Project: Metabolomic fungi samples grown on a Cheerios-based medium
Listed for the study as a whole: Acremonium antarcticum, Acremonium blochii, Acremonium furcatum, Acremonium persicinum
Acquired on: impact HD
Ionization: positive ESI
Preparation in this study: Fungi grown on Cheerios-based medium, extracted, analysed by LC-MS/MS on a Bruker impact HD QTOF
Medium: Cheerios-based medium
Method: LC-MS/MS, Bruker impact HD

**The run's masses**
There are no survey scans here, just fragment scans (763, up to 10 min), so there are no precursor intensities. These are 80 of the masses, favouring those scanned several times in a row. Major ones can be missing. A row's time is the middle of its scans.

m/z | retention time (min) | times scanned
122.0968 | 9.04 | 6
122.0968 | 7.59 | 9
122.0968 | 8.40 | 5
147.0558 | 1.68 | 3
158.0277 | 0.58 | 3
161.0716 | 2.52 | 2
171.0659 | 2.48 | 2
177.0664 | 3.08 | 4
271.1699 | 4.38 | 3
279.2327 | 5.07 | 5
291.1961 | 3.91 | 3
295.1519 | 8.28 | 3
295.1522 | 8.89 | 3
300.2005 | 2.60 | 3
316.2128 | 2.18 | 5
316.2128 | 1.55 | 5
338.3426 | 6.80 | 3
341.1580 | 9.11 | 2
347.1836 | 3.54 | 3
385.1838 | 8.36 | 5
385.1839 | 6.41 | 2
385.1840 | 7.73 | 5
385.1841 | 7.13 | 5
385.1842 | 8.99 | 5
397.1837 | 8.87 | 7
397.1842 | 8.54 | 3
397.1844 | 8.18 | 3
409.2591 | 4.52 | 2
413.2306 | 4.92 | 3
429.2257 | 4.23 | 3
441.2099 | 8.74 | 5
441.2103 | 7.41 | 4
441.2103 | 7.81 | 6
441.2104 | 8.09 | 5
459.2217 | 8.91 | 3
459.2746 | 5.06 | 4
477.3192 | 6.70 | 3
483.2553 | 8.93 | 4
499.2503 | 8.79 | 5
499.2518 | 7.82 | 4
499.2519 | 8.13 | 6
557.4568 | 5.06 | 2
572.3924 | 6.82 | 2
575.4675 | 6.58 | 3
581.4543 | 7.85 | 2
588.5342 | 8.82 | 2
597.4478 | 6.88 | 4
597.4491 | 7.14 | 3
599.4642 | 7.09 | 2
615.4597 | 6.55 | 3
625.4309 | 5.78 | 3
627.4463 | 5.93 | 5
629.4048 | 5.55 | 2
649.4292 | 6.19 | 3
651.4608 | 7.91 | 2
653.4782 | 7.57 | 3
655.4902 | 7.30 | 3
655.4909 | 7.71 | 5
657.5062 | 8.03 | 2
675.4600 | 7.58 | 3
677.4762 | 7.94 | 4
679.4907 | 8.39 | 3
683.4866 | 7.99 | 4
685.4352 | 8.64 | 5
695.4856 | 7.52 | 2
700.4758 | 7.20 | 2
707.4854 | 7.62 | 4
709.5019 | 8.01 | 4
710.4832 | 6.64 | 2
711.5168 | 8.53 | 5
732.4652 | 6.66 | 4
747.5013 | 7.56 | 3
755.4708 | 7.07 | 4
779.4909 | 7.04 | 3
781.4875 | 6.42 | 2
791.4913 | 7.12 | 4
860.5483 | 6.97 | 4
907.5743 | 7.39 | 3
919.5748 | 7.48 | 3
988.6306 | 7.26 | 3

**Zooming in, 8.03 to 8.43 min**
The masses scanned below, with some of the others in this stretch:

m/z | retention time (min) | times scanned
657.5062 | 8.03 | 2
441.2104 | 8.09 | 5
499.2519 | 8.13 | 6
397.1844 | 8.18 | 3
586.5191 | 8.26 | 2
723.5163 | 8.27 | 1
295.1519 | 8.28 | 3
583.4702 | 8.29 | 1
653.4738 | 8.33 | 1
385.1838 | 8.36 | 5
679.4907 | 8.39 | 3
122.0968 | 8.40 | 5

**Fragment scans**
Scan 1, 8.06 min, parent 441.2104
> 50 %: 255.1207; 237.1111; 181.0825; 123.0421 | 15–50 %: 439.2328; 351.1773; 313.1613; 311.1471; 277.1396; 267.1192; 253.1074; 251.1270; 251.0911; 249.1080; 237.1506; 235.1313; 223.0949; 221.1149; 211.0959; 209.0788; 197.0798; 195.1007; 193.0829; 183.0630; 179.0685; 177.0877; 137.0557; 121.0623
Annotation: Ion C20H34NaO9+, likely [M+Na]+ of C20H34O9; structure open. This scan alone may not settle the call. Confidence 0.81.

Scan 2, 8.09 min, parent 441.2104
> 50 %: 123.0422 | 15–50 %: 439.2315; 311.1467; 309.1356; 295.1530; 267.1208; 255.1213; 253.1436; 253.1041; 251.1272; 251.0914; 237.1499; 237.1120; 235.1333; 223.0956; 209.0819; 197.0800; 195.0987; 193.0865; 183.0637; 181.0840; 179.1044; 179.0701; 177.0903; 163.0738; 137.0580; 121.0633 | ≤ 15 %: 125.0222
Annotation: Ion C20H34NaO9+, likely [M+Na]+ of C20H34O9; structure open. This scan alone may not settle the call. Confidence 0.81.

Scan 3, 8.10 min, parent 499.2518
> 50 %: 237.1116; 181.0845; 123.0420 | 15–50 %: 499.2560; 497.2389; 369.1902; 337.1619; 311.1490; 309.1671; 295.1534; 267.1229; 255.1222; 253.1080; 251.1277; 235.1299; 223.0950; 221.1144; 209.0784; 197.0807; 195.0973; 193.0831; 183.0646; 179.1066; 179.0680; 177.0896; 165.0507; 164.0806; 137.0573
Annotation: Unknown.

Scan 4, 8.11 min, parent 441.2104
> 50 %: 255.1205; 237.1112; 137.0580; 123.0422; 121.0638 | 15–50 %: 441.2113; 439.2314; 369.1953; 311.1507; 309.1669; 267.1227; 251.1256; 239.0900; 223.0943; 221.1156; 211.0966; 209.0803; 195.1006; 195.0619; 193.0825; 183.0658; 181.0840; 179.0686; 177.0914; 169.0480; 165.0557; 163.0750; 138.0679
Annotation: Ion C20H34NaO9+, likely [M+Na]+ of C20H34O9; structure open. This scan alone may not settle the call. Confidence 0.81.

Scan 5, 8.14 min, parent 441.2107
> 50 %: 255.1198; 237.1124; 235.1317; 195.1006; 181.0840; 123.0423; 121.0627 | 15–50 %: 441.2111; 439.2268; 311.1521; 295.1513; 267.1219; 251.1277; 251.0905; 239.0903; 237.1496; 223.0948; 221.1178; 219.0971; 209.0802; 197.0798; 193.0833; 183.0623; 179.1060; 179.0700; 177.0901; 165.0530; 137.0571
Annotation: Ion C20H34NaO9+, likely [M+Na]+ of C20H34O9; structure open. This scan alone may not settle the call. Confidence 0.81.

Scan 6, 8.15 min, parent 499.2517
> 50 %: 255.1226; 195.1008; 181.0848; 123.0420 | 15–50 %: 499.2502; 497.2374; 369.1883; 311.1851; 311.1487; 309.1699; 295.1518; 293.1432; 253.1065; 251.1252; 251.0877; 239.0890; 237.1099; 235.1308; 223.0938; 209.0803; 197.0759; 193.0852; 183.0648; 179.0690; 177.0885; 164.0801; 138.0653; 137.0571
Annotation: Not annotated.

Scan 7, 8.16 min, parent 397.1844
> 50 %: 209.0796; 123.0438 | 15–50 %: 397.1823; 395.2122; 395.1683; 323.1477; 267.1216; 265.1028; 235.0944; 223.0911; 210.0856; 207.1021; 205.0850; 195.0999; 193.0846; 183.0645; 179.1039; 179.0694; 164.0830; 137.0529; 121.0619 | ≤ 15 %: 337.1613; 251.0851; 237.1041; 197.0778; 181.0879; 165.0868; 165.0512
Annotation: Tentative composition C18H30NaO8+. Confidence 0.59.
Structure candidates for C18H30O8 [M+Na]+, most likely first: tetraethyl hexane-1,1,6,6-tetracarboxylate, CCOC(=O)C(CCCCC(C(=O)OCC)C(=O)OCC)C(=O)OCC 14%; not listed 86%

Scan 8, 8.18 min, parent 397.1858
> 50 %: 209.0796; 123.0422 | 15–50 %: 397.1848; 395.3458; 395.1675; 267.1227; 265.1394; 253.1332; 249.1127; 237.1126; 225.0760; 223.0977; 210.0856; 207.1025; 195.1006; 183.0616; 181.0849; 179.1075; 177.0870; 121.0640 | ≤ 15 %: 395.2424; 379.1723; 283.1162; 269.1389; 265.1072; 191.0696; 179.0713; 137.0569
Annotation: Ion C18H30NaO8+, likely [M+Na]+ of C18H30O8; structure open. This scan alone may not settle the call. Confidence 0.82.

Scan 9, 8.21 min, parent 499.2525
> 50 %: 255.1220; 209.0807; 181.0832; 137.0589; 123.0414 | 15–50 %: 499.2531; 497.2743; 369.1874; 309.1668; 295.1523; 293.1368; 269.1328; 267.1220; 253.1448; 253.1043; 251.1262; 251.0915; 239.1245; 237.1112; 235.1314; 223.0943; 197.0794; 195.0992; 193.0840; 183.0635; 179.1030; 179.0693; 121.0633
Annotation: No annotation.

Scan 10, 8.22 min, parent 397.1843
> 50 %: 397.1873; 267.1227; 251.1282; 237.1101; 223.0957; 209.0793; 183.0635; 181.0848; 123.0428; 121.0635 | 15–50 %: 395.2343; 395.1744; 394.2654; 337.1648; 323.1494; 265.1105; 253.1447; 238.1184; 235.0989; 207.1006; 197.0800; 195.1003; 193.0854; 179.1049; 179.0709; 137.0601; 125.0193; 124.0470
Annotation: No annotation.

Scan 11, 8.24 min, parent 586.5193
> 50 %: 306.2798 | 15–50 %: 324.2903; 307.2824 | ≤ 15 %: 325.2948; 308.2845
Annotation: Fragment formulas: 324.2903 C20H38NO2+, 306.2798 C20H36NO+. Ion C38H68NO3+, likely [M+H]+ of C38H67NO3; structure open. Confidence 0.89. Likely class: Fatty Acyls.
Structure candidates for C38H67NO3 [M+H]+, most likely first: CCCCCC=CCC=CCCCCCCCC(=O)NCCOC(=O)CCCCCCCC=CCC=CCCCCC (in silico) 17%; CCCCCC=CCC=CCCCCCCCC(=O)N(CCO)C(=O)CCCCCCCC=CCC=CCCCCC 14%; not listed 69%

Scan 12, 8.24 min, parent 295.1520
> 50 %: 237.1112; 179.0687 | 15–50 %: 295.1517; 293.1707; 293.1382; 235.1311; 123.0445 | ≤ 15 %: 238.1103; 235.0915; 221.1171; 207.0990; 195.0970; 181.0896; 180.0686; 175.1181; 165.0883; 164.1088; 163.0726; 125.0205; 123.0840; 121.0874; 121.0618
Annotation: Assigned product ions: 237.1112 C11H18NaO4+, 235.1311 C12H20NaO3+, 221.1171 C13H17O3+, 207.0990 C10H16NaO3+, 179.0687 C8H12NaO3+, 165.0883 C8H14NaO2+. Tentative composition C14H24NaO5+. Confidence 0.80.
Structure candidates for C14H24O5 [M+Na]+, most likely first: 1,2-bis[(4S)-2,2-dimethyl-1,3-dioxolan-4-yl]but-3-en-2-ol, C=CC(O)(CC1COC(C)(C)O1)C1COC(C)(C)O1 16%; not listed 84%

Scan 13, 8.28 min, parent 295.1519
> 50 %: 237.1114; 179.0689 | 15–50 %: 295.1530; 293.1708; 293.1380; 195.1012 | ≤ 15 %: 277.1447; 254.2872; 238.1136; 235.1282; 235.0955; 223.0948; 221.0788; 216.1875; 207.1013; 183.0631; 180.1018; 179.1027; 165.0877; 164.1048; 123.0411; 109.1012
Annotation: Fragments: 237.1114 C11H18NaO4+, 235.0955 C11H16NaO4+, 223.0948 C10H16NaO4+, 221.0788 C10H14NaO4+, 183.0631 C7H12NaO4+, 179.0689 C8H12NaO3+. Tentative composition C14H24NaO5+. Confidence 0.80.
Structure candidates for C14H24O5 [M+Na]+, most likely first: 1,2-bis[(4S)-2,2-dimethyl-1,3-dioxolan-4-yl]but-3-en-2-ol, C=CC(O)(CC1COC(C)(C)O1)C1COC(C)(C)O1 16%; not listed 84%

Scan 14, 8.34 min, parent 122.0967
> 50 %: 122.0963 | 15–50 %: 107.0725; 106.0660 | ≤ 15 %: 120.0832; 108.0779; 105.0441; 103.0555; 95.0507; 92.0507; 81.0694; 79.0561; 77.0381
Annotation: Ion C8H12N+, likely [M+H]+ of C8H11N; structure open. This scan alone may not settle the call. Confidence 0.83.
Structure candidates for C8H11N [M+H]+, most likely first: 2,4,6-Trimethylpyridine, Cc1cc(C)nc(C)c1 17%; 3,5-Xylidine, Cc1cc(C)cc(N)c1 3%; 2,3-Xylidine, Cc1cccc(N)c1C 3%; 2,4-Dimethylaniline, Cc1ccc(N)c(C)c1 3%; not listed 74%

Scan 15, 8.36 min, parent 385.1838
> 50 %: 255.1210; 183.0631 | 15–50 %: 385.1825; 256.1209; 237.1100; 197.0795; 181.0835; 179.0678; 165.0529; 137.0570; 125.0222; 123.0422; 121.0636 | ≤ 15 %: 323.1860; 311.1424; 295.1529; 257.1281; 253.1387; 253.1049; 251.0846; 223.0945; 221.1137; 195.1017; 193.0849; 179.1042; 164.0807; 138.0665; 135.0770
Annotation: Tentative composition C17H30NaO8+. Confidence 0.60.

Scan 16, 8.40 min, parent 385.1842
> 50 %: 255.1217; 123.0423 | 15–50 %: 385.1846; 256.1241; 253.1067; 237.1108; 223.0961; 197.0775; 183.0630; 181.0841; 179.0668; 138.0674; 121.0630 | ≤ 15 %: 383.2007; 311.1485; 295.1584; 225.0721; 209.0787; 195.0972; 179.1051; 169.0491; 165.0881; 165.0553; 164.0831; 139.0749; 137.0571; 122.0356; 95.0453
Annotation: Fragment formulas: 255.1217 C11H20NaO5+, 183.0630 C7H12NaO4+. Tentative composition C17H30NaO8+. Confidence 0.60.

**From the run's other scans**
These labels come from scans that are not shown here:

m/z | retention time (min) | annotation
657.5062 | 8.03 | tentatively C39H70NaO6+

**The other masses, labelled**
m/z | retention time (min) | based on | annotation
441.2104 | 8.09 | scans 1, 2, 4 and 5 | probably C20H34O9 [M+Na]+
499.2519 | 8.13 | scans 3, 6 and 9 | unlabelled
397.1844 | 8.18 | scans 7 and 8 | probably C18H30O8 [M+Na]+
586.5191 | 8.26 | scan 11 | probably C38H67NO3 [M+H]+
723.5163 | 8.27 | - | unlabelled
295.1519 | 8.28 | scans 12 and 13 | tentatively C14H24NaO5+
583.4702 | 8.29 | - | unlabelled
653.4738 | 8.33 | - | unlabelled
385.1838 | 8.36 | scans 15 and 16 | tentatively C17H30NaO8+
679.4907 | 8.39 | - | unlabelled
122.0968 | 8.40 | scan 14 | probably C8H11N [M+H]+